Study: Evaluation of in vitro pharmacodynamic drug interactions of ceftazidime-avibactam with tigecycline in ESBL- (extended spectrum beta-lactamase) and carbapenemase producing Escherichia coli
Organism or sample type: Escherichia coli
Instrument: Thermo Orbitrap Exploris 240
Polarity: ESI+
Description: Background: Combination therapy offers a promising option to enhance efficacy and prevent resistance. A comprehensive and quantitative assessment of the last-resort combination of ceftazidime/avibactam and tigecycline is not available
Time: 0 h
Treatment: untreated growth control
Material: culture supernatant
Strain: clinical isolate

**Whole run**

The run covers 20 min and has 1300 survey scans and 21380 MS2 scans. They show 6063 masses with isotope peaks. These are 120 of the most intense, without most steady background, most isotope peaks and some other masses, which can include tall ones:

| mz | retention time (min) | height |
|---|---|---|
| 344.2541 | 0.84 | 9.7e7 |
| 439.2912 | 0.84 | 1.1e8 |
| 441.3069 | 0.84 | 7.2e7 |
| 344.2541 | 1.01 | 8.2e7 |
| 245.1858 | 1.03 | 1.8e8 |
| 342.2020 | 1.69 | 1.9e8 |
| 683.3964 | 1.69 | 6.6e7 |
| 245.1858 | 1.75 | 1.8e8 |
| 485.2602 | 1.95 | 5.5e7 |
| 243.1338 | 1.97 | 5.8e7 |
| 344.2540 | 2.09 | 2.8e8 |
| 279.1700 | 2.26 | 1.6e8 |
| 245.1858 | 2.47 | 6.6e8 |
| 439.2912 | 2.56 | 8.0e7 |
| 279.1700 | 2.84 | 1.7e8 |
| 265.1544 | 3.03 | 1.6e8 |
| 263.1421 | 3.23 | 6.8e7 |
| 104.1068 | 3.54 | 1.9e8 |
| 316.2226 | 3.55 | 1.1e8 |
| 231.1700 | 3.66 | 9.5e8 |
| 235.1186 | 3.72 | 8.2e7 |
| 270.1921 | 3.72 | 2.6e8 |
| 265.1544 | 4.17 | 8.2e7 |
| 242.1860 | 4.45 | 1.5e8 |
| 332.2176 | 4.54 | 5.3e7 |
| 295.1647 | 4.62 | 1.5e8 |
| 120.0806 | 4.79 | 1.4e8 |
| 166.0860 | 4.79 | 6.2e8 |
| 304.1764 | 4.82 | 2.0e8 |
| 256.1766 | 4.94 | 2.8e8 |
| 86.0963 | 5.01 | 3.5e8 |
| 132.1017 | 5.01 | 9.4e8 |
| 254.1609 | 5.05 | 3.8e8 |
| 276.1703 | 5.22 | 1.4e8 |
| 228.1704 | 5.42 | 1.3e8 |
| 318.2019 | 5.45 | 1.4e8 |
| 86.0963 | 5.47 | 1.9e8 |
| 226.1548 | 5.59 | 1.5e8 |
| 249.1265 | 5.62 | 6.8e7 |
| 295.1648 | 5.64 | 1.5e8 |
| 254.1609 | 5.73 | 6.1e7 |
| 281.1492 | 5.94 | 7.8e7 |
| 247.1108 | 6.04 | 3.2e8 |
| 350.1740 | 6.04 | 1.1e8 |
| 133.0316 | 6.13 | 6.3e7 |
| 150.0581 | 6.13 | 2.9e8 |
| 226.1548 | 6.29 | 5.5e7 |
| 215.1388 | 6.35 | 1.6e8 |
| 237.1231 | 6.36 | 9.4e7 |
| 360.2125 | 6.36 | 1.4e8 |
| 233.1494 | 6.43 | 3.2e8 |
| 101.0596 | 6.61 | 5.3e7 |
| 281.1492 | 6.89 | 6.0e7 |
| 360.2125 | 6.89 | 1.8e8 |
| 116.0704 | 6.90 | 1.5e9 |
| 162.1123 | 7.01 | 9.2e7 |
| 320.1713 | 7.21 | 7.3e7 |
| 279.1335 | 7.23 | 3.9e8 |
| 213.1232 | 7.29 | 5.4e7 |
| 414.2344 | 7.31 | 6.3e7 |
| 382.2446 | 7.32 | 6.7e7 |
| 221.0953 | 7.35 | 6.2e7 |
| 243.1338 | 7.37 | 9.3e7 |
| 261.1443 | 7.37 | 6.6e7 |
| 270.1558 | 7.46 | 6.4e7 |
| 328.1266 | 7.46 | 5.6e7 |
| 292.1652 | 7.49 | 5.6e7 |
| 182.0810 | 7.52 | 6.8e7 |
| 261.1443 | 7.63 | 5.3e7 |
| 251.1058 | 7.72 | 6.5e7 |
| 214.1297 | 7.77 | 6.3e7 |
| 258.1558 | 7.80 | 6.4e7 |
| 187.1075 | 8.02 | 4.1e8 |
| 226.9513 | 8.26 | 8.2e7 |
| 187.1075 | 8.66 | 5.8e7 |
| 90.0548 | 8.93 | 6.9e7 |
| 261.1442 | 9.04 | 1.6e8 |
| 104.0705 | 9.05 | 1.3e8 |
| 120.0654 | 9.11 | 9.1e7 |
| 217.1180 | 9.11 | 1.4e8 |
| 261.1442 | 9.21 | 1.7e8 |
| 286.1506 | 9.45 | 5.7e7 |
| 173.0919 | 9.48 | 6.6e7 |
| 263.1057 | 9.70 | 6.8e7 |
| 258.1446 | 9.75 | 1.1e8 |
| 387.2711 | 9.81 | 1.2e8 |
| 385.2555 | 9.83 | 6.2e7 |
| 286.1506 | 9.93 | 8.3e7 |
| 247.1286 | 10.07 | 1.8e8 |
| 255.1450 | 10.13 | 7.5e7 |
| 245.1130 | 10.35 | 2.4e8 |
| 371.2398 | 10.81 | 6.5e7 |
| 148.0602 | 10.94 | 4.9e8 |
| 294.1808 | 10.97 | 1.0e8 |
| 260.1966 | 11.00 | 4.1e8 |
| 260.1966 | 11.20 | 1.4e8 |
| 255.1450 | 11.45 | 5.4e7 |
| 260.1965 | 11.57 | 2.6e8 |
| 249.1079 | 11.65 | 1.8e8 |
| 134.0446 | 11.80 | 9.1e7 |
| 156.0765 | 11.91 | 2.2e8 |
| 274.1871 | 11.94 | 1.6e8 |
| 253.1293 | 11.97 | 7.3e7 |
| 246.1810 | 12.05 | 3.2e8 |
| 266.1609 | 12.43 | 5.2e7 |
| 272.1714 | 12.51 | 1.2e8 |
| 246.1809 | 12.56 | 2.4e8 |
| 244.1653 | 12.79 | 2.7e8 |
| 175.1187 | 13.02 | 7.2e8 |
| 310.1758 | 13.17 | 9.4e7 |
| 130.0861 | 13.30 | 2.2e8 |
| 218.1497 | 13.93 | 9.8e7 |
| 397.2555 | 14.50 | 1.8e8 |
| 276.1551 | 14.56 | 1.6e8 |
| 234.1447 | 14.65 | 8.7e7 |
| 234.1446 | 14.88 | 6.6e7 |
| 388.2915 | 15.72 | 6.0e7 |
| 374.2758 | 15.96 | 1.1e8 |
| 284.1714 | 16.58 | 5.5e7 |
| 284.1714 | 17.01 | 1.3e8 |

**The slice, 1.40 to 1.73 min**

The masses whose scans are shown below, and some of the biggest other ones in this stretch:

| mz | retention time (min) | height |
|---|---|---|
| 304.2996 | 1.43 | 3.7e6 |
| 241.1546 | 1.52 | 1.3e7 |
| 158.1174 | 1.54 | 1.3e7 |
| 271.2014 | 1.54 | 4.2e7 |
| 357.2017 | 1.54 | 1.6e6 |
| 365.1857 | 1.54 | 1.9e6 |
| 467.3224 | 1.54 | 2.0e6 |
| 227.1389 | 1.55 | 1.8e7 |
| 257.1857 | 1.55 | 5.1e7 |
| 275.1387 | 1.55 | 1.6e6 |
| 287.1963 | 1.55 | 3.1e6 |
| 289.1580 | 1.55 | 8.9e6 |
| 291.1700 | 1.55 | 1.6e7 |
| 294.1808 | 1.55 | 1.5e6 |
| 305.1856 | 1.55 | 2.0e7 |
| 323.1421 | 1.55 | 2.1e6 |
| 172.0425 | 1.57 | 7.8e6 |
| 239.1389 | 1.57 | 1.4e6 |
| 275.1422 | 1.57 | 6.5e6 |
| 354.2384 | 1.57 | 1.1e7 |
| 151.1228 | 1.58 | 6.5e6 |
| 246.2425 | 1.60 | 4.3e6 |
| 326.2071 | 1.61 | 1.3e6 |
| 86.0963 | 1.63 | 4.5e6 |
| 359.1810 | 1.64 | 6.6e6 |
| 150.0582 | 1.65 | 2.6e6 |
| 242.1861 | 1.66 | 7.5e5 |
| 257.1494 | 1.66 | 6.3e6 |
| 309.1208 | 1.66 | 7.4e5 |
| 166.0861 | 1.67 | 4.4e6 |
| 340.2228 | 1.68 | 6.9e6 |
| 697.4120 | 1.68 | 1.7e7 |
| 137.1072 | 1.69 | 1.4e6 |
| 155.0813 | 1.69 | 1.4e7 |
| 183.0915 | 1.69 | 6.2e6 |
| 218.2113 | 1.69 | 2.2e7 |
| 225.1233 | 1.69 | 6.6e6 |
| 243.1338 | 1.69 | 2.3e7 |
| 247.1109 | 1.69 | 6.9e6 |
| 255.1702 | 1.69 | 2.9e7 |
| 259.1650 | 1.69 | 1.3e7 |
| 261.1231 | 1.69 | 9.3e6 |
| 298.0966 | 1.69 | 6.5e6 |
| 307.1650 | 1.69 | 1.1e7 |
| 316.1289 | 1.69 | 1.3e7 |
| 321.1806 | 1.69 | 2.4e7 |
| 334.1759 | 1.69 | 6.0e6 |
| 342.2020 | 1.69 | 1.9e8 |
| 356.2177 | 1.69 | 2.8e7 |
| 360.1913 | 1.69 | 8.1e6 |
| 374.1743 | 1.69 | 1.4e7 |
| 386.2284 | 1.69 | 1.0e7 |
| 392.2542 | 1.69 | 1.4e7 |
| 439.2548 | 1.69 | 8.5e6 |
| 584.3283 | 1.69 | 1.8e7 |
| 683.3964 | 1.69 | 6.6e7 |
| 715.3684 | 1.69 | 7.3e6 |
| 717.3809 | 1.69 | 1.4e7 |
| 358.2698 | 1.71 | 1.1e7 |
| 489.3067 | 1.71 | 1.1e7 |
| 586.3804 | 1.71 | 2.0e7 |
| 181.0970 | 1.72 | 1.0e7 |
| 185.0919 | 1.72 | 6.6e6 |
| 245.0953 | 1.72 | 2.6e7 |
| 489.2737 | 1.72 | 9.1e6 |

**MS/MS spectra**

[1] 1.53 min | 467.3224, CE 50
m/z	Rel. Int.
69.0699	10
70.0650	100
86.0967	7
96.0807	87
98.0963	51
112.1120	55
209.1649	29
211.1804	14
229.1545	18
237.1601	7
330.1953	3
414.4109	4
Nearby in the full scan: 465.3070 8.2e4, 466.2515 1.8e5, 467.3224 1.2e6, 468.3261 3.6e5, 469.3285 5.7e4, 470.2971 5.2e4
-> Formula C24H42N4O5 ([M+H]+), rings plus double bonds: 6. No structure assigned.
Fragment ions: 69.0699 C5H9+; 70.0650 C4H8N+; 86.0967 C5H12N+; 96.0807 C6H10N+; 98.0963 C6H12N+; 112.1120 C7H14N+; 209.1649 C12H21N2O+; 211.1804 C12H23N2O+; 229.1545 C11H21N2O3+; 237.1601 C13H21N2O2+

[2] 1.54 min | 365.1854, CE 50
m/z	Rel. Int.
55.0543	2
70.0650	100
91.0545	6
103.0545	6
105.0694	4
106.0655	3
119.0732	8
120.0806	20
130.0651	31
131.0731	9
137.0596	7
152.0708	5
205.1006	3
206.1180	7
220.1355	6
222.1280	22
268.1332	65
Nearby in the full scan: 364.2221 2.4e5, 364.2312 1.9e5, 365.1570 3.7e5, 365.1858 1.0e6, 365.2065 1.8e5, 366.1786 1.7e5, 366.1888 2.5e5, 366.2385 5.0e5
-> Likely formula C22H24N2O3 ([M+H]+, ion C22H25N2O3+). Estimated probability 0.76. Class: Carboxylic acids and derivatives.
Fragment ions: 70.0650 C4H8N+; 91.0545 C7H7+; 103.0545 C8H7+; 105.0694 C8H9+; 120.0806 C8H10N+; 130.0651 C9H8N+; 137.0596 C8H9O2+; 152.0708 C8H10NO2+; 206.1180 C12H16NO2+; 222.1280 C16H16N+; 268.1332 C17H18NO2+

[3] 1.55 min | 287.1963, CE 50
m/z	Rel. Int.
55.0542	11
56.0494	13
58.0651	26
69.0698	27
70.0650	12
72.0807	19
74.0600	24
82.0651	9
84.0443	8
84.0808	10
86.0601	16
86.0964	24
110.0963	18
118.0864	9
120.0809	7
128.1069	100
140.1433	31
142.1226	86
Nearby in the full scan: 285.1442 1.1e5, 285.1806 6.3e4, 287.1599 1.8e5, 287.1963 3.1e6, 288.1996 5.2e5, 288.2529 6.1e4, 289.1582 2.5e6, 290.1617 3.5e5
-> Likely formula C14H26N2O4 ([M+H]+, ion C14H27N2O4+). Estimated probability 0.82. Class: Carboxylic acids and derivatives.
Fragment ions: 55.0542 C4H7+; 56.0494 C3H6N+; 58.0651 C3H8N+; 69.0698 C5H9+; 70.0650 C4H8N+; 72.0807 C4H10N+; 74.0600 C3H8NO+; 82.0651 C5H8N+; 84.0443 C4H6NO+; 84.0808 C5H10N+; 86.0601 C4H8NO+; 86.0964 C5H12N+; 110.0963 C7H12N+; 118.0864 C5H12NO2+; 120.0809 C8H10N+; 128.1069 C7H14NO+; 140.1433 C9H18N+; 142.1226 C8H16NO+

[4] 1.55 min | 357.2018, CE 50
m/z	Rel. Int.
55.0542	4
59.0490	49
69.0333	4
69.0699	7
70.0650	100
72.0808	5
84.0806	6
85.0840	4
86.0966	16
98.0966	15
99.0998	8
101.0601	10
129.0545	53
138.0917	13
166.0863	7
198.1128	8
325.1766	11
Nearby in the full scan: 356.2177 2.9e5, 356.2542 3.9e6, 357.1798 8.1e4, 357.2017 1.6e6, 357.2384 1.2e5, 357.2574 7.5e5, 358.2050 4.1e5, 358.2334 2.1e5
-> Likely formula C17H28N2O6 ([M+H]+, ion C17H29N2O6+). Estimated probability 0.96. Class: Carboxylic acids and derivatives.
Fragment ions: 55.0542 C4H7+; 59.0490 C3H7O+; 69.0699 C5H9+; 70.0650 C4H8N+; 72.0808 C4H10N+; 84.0806 C5H10N+; 86.0966 C5H12N+; 98.0966 C6H12N+; 101.0601 C5H9O2+; 129.0545 C6H9O3+; 138.0917 C8H12NO+; 166.0863 C9H12NO2+; 198.1128 C10H16NO3+

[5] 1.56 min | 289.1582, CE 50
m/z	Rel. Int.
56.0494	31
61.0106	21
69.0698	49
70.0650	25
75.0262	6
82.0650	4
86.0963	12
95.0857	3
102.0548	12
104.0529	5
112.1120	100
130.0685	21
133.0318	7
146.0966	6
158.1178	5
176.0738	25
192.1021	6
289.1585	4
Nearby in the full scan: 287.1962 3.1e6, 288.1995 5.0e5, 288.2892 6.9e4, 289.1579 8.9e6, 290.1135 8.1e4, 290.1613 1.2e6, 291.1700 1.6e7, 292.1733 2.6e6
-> Tentative composition C13H25N2O3S+. Estimated probability 0.61.
Fragment ions: 56.0494 C3H6N+; 61.0106 C2H5S+; 69.0698 C5H9+; 70.0650 C4H8N+; 75.0262 C3H7S+; 86.0963 C5H12N+; 102.0548 C4H8NO2+; 104.0529 C4H10NS+; 112.1120 C7H14N+; 130.0685 C6H12NS+; 133.0318 C5H9O2S+; 146.0966 C10H12N+; 158.1178 C8H16NO2+; 176.0738 C7H14NO2S+; 192.1021 C11H14NO2+; 289.1585 C13H25N2O3S+ (precursor)

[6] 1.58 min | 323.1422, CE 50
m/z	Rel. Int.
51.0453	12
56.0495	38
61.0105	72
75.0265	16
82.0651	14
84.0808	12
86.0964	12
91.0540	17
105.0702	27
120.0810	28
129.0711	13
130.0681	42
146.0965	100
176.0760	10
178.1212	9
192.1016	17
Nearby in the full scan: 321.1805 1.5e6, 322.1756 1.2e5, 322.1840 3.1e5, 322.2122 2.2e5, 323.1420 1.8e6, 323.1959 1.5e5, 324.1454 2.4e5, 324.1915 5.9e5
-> Likely formula C16H22N2O3S ([M+H]+, ion C16H23N2O3S+). Estimated probability 0.77. Class: Carboxylic acids and derivatives.
Fragment ions: 56.0495 C3H6N+; 61.0105 C2H5S+; 75.0265 C3H7S+; 82.0651 C5H8N+; 84.0808 C5H10N+; 86.0964 C5H12N+; 91.0540 C7H7+; 105.0702 C8H9+; 120.0810 C8H10N+; 130.0681 C6H12NS+; 146.0965 C10H12N+; 192.1016 C11H14NO2+

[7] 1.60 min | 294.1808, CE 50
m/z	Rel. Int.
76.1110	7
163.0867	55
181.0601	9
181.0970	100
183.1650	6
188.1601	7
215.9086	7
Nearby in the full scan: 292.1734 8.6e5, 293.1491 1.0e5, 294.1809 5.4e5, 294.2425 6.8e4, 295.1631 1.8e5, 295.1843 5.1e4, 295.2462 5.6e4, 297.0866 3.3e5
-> Likely formula C15H23N3O3 ([M+H]+, ion C15H24N3O3+). Estimated probability 0.75.
Fragment ions: 163.0867 C9H11N2O+; 181.0601 C8H9N2O3+; 181.0970 C9H13N2O2+

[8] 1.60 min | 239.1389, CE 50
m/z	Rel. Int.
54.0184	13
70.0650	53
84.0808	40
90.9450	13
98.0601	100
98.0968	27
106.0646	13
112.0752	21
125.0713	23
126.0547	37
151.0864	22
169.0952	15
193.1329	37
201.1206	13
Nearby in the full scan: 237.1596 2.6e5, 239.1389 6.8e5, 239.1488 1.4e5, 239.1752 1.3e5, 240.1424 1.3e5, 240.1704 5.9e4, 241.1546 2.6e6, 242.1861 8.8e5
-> The ion is C12H19N2O3+. Estimated probability 0.99. Class: Carboxylic acids and derivatives.
Fragment ions: 70.0650 C4H8N+; 84.0808 C5H10N+; 98.0601 C5H8NO+; 98.0968 C6H12N+; 106.0646 C7H8N+; 112.0752 C6H10NO+; 125.0713 C6H9N2O+; 126.0547 C6H8NO2+; 151.0864 C8H11N2O+; 193.1329 C11H17N2O+
Structure candidates for C12H20N2O4 [M+H-H2O]+, most likely first: CCC(C)C(NC(=O)C1CCCN1C=O)C(=O)O (in silico) 6%; CCC(C)C(NC(=O)CN1CCCC1=O)C(=O)O 6%; CC(C)CC(NC(=O)C1CCCN1C=O)C(=O)O (in silico) 3%; none of these 85%

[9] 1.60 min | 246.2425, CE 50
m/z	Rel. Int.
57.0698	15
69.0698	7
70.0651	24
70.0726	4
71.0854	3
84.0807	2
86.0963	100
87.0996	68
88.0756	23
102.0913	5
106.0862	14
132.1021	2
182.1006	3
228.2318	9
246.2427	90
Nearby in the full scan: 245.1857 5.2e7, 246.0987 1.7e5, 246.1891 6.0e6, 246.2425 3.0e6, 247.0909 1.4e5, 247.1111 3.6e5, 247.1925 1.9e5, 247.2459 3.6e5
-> The ion is C14H32NO2+. Estimated probability 1.00. Class: Fatty Acyls.
Fragment ions: 57.0698 C4H9+; 69.0698 C5H9+; 228.2318 C14H30NO+; 246.2427 C14H32NO2+ (precursor)

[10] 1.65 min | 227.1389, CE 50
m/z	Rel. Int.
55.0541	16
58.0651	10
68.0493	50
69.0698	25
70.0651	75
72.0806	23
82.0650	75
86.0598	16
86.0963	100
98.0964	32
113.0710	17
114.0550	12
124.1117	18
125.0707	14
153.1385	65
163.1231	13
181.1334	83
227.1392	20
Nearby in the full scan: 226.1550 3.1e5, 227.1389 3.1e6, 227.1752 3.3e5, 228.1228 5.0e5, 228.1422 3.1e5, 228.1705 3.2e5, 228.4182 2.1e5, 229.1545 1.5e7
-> Likely formula C11H18N2O3 ([M+H]+, ion C11H19N2O3+). Estimated probability 0.90. Class: Carboxylic acids and derivatives.
Fragment ions: 55.0541 C4H7+; 58.0651 C3H8N+; 68.0493 C4H6N+; 69.0698 C5H9+; 70.0651 C4H8N+; 72.0806 C4H10N+; 82.0650 C5H8N+; 86.0598 C4H8NO+; 86.0963 C5H12N+; 98.0964 C6H12N+; 113.0710 C5H9N2O+; 114.0550 C5H8NO2+; 124.1117 C8H14N+; 125.0707 C6H9N2O+; 153.1385 C9H17N2+; 163.1231 C10H15N2+; 181.1334 C10H17N2O+; 227.1392 C11H19N2O3+ (precursor)

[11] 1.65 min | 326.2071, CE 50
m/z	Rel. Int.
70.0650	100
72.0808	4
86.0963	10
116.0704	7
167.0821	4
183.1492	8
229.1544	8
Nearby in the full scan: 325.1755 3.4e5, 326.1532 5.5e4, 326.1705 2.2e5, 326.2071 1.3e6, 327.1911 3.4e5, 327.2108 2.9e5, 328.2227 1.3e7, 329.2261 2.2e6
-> Likely formula C16H27N3O4 ([M+H]+, ion C16H28N3O4+). Estimated probability 0.99.
Fragment ions: 70.0650 C4H8N+; 72.0808 C4H10N+; 86.0963 C5H12N+; 116.0704 C5H10NO2+; 183.1492 C10H19N2O+; 229.1544 C11H21N2O3+
Structure candidates for C16H27N3O4 [M+H]+, most likely first: Pro-Ile-Pro, CCC(C)C(NC(=O)C1CCCN1)C(=O)N1CCCC1C(=O)O 15%; Ile-Pro-Pro, CCC(C)C(N)C(=O)N1CCCC1C(=O)N1CCCC1C(=O)O 8%; Pro-Leu-Pro, CC(C)CC(NC(=O)C1CCCN1)C(=O)N1CCCC1C(=O)O 7%; none of these 70%

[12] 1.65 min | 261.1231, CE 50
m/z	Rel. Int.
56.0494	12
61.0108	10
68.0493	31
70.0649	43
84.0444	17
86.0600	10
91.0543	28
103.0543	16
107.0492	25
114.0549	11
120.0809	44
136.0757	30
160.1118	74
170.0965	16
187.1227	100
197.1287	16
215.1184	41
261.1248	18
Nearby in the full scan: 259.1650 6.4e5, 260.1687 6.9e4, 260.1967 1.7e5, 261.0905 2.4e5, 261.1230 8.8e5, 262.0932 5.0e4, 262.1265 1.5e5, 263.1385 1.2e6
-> The ion is C14H17N2O3+. Estimated probability 1.00. Class: Carboxylic acids and derivatives.
Fragment ions: 56.0494 C3H6N+; 68.0493 C4H6N+; 70.0649 C4H8N+; 84.0444 C4H6NO+; 86.0600 C4H8NO+; 91.0543 C7H7+; 103.0543 C8H7+; 107.0492 C7H7O+; 114.0549 C5H8NO2+; 120.0809 C8H10N+; 136.0757 C8H10NO+; 160.1118 C11H14N+; 170.0965 C12H12N+; 187.1227 C12H15N2+; 215.1184 C13H15N2O+; 261.1248 C14H17N2O3+ (precursor)
Structure candidates for C14H16N2O3 [M+H]+, most likely first: cyclo(-L-Phe-D-6-Hyp), O=C1C(Cc2ccccc2)N=C(O)C2(O)CCCN12 14%; cyclo(Phe-4-Hyp), O=C1C(Cc2ccccc2)N=C(O)C2CC(O)CN12 6%; 3S-hydroxylcyclo(S-Pro-S-Phe), O=C1NC(Cc2ccccc2)C(=O)N2C(O)CCC12 6%; none of these 74%

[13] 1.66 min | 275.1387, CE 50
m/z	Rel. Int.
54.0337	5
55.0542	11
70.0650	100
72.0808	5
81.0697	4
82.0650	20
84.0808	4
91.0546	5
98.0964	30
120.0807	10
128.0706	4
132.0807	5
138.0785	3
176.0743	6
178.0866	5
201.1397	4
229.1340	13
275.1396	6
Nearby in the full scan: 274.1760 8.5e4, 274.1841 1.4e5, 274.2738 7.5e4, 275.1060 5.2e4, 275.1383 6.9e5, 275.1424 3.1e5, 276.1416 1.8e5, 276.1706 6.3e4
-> Likely formula C15H18N2O3 ([M+H]+, ion C15H19N2O3+). Estimated probability 0.87. Class: Carboxylic acids and derivatives.
Fragment ions: 54.0337 C3H4N+; 55.0542 C4H7+; 70.0650 C4H8N+; 72.0808 C4H10N+; 82.0650 C5H8N+; 91.0546 C7H7+; 98.0964 C6H12N+; 120.0807 C8H10N+; 132.0807 C9H10N+; 178.0866 C10H12NO2+; 229.1340 C14H17N2O+; 275.1396 C15H19N2O3+ (precursor)

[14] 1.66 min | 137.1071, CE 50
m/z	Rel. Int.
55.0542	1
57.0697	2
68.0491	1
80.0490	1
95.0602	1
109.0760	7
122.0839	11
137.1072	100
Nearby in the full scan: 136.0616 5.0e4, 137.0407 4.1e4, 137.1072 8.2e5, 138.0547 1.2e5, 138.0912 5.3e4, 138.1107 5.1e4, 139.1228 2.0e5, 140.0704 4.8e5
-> The ion is C8H13N2+. Estimated probability 1.00.
Fragment ions: 55.0542 C4H7+; 57.0697 C4H9+; 68.0491 C4H6N+; 80.0490 C5H6N+; 95.0602 C5H7N2+; 109.0760 C6H9N2+; 122.0839 C7H10N2+•; 137.1072 C8H13N2+ (precursor)

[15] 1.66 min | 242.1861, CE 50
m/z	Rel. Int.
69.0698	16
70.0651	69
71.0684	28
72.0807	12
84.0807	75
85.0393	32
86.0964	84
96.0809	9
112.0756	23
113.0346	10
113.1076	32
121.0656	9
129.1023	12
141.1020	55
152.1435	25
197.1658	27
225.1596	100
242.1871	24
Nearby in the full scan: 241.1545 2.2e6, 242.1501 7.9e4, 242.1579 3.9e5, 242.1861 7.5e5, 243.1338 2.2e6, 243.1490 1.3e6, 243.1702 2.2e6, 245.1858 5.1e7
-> Likely formula C12H23N3O2 ([M+H]+, ion C12H24N3O2+). Estimated probability 0.72.
Fragment ions: 69.0698 C5H9+; 70.0651 C4H8N+; 72.0807 C4H10N+; 84.0807 C5H10N+; 85.0393 C3H5N2O+; 86.0964 C5H12N+; 96.0809 C6H10N+; 112.0756 C6H10NO+; 113.0346 C4H5N2O2+; 113.1076 C6H13N2+; 121.0656 C8H9O+; 129.1023 C6H13N2O+; 141.1020 C7H13N2O+; 152.1435 C10H18N+; 225.1596 C12H21N2O2+; 242.1871 C12H24N3O2+ (precursor)
Structure candidates for C12H23N3O2 [M+H]+, most likely first: 3-(4-aminobutyl)-6-(2-methylpropyl)piperazine-2,5-dione, CC(C)CC1NC(=O)C(CCCCN)NC1=O 34%; 3-(4-aminobutyl)-6-[(2S)-butan-2-yl]piperazine-2,5-dione, CCC(C)C1NC(=O)C(CCCCN)NC1=O (in silico) 12%; none of these 54%

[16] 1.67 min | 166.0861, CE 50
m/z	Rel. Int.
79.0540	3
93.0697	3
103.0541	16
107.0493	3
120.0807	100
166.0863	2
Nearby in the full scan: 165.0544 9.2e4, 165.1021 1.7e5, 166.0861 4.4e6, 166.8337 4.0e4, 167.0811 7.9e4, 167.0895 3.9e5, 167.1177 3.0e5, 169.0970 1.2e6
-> C9H11NO2, seen as [M+H]+. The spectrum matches Phenylalanine, NC(Cc1ccccc1)C(=O)O (MSI level 2). Compound class: Organic acids and derivatives / Carboxylic acids and derivatives.
Fragment ions: 79.0540 C6H7+; 93.0697 C7H9+; 103.0541 C8H7+; 107.0493 C7H7O+; 120.0807 C8H10N+; 166.0863 C9H12NO2+ (precursor)

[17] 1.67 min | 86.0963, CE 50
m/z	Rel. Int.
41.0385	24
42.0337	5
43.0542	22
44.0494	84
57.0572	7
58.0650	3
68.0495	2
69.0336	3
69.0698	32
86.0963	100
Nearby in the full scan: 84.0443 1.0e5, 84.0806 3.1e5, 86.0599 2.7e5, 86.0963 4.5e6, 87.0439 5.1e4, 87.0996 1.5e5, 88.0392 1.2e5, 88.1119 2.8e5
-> The ion is C5H12N+. Estimated probability 1.00.
Fragment ions: 41.0385 C3H5+; 42.0337 C2H4N+; 43.0542 C3H7+; 44.0494 C2H6N+; 58.0650 C3H8N+; 69.0698 C5H9+; 86.0963 C5H12N+ (precursor)

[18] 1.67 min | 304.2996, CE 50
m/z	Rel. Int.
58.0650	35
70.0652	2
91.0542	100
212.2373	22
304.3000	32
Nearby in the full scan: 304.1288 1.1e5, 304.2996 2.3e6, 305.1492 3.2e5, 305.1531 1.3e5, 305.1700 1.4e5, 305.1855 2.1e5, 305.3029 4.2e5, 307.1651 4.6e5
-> The ion is C21H38N+. Estimated probability 1.00. Class: Benzene and substituted derivatives.
Fragment ions: 58.0650 C3H8N+; 91.0542 C7H7+; 212.2373 C14H30N+; 304.3000 C21H38N+ (precursor)

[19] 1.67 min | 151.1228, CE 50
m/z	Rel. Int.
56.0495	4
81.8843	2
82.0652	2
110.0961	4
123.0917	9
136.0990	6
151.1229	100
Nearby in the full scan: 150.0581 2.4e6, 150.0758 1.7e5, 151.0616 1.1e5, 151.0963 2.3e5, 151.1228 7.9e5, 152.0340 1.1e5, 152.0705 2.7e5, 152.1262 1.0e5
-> The ion is C9H15N2+. Estimated probability 0.99.
Fragment ions: 56.0495 C3H6N+; 82.0652 C5H8N+; 110.0961 C7H12N+; 123.0917 C7H11N2+; 136.0990 C8H12N2+•; 151.1229 C9H15N2+ (precursor)

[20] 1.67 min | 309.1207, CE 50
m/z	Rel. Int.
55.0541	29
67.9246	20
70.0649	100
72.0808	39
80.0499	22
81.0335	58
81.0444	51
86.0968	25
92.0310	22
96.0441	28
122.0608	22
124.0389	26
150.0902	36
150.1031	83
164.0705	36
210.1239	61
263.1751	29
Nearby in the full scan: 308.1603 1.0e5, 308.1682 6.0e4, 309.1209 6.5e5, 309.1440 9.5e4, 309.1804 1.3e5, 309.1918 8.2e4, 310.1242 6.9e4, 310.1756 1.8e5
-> Likely formula C13H22N2O4 ([M+K]+, ion C13H22KN2O4+). Estimated probability 0.92. Class: Carboxylic acids and derivatives. Another ion of the same compound would help confirm this.
Fragment ions: 55.0541 C4H7+; 70.0649 C4H8N+; 72.0808 C4H10N+; 80.0499 C5H6N+; 81.0335 C5H5O+; 81.0444 C4H5N2+; 86.0968 C5H12N+; 96.0441 C5H6NO+; 122.0608 C7H8NO+; 124.0389 C6H6NO2+; 150.1031 C10H14O+•; 164.0705 C9H10NO2+; 210.1239 C12H18O3+•

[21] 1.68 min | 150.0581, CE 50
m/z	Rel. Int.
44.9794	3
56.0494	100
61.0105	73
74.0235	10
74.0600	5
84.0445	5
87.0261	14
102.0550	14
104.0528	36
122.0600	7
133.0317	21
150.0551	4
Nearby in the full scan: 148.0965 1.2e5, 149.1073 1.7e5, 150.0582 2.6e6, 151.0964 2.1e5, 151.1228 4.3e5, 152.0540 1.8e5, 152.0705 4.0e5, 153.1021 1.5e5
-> Putatively Methionine (C5H11NO2S, [M+H]+): CSCCC(N)C(=O)O. (Organic acids and derivatives / Carboxylic acids and derivatives).
Fragment ions: 56.0494 C3H6N+; 61.0105 C2H5S+; 74.0235 C2H4NO2+; 74.0600 C3H8NO+; 84.0445 C4H6NO+; 87.0261 C4H7S+; 102.0550 C4H8NO2+; 104.0528 C4H10NS+; 133.0317 C5H9O2S+

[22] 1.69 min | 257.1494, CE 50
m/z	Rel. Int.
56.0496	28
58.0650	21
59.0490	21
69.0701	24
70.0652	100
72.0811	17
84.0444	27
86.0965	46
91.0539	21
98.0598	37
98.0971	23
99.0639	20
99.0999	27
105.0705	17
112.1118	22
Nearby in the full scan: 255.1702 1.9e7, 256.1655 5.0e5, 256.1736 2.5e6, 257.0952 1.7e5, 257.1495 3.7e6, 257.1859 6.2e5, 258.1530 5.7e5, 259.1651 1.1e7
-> The ion is C12H21N2O4+. Estimated probability 0.99. Class: Carboxylic acids and derivatives.
Fragment ions: 56.0496 C3H6N+; 58.0650 C3H8N+; 59.0490 C3H7O+; 69.0701 C5H9+; 70.0652 C4H8N+; 72.0811 C4H10N+; 84.0444 C4H6NO+; 86.0965 C5H12N+; 91.0539 C7H7+; 98.0598 C5H8NO+; 98.0971 C6H12N+; 105.0705 C8H9+; 112.1118 C7H14N+

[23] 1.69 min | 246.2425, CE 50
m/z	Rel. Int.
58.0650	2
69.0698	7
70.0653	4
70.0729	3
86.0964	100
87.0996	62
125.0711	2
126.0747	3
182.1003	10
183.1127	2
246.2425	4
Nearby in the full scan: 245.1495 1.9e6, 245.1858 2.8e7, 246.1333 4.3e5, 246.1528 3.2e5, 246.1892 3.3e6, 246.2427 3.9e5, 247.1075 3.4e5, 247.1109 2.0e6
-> The ion is C14H32NO2+. Estimated probability 1.00. Class: Fatty Acyls.
Fragment ions: 69.0698 C5H9+; 246.2425 C14H32NO2+ (precursor)

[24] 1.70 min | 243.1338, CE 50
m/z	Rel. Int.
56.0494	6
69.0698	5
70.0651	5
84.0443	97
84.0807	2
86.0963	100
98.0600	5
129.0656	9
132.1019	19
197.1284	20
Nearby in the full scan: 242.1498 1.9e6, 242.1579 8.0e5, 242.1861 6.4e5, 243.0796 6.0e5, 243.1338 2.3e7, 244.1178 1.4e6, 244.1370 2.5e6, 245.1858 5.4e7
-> Level 3: related to the [M+H]+ ion of Pyroglutamylvaline, CC(C)C(NC(=O)C1CCC(=O)N1)C(=O)O, with +CH2 (+14.0157 Da). Ion C11H19N2O4+, neutral C11H18N2O4. Probably one more CH2 (methylated form or homolog); the site is not known. Treat the relationship as a lead only.
Fragment ions: 56.0494 C3H6N+; 69.0698 C5H9+; 70.0651 C4H8N+; 84.0443 C4H6NO+; 84.0807 C5H10N+; 86.0963 C5H12N+; 98.0600 C5H8NO+; 129.0656 C5H9N2O2+; 132.1019 C6H14NO2+; 197.1284 C10H17N2O2+

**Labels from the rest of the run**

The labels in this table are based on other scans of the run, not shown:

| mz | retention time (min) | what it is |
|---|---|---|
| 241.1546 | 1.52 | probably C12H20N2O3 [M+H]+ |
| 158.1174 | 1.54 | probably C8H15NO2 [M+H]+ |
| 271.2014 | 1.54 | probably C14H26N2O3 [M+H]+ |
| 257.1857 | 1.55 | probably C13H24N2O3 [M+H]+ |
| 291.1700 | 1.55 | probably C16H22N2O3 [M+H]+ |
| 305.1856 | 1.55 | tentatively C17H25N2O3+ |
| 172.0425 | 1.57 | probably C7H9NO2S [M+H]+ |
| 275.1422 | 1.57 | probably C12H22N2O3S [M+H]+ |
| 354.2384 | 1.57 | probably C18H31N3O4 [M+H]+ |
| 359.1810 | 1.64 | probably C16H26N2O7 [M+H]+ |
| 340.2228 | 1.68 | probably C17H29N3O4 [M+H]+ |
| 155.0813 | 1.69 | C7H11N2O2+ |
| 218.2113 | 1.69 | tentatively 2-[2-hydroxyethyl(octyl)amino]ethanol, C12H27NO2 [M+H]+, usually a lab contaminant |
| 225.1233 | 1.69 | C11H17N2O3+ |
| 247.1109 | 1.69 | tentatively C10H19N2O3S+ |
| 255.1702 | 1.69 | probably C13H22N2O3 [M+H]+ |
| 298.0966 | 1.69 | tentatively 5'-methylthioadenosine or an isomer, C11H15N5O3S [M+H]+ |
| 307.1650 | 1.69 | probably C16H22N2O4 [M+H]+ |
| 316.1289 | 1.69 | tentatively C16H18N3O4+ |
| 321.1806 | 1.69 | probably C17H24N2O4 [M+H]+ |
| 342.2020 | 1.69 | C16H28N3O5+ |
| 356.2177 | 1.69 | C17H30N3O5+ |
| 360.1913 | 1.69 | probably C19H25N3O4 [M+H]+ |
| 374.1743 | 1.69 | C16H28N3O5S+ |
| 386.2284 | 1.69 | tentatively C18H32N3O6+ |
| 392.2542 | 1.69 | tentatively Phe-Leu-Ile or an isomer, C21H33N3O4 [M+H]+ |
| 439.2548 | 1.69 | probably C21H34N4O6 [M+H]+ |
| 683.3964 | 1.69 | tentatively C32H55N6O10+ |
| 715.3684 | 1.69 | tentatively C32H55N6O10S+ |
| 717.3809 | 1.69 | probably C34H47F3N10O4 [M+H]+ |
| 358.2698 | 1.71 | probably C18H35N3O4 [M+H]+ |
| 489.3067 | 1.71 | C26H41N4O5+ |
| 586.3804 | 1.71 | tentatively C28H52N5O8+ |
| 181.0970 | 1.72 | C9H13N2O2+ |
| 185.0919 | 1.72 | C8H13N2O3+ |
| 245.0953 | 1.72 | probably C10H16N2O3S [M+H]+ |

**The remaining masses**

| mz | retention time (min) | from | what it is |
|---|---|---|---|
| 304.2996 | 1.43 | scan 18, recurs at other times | C21H38N+ (perhaps background, or a peak's tail) |
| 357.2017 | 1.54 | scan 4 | probably C17H28N2O6 [M+H]+ |
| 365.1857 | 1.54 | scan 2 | probably C22H24N2O3 [M+H]+ |
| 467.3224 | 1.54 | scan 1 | probably C24H42N4O5 [M+H]+ |
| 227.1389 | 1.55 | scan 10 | probably C11H18N2O3 [M+H]+ |
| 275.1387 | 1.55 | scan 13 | probably C15H18N2O3 [M+H]+ |
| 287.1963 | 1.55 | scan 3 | probably C14H26N2O4 [M+H]+ |
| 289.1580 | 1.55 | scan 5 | tentatively C13H25N2O3S+ |
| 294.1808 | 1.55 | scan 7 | probably C15H23N3O3 [M+H]+ |
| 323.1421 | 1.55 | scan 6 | probably C16H22N2O3S [M+H]+ |
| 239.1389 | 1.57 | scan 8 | C12H19N2O3+ |
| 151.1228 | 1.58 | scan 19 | C9H15N2+ |
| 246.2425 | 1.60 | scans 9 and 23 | C14H32NO2+ |
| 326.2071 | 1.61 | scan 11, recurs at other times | probably C16H27N3O4 [M+H]+ (perhaps background, or a peak's tail) |
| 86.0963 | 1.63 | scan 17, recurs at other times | C5H12N+ (perhaps background, or a peak's tail) |
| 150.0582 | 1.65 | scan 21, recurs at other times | putatively Methionine, C5H11NO2S [M+H]+ (perhaps background, or a peak's tail) |
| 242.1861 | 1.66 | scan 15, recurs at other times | probably C12H23N3O2 [M+H]+ (perhaps background, or a peak's tail) |
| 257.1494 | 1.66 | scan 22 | C12H21N2O4+ |
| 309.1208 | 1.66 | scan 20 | probably C13H22N2O4 [M+K]+ |
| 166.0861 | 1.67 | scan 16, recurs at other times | putatively Phenylalanine, C9H11NO2 [M+H]+ (perhaps background, or a peak's tail) |
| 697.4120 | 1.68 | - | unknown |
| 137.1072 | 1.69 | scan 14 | C8H13N2+ |
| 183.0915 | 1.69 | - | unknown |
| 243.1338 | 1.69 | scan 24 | probably C11H18N2O4 [M+H]+ |
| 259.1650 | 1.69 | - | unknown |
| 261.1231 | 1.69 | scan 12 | C14H17N2O3+ |
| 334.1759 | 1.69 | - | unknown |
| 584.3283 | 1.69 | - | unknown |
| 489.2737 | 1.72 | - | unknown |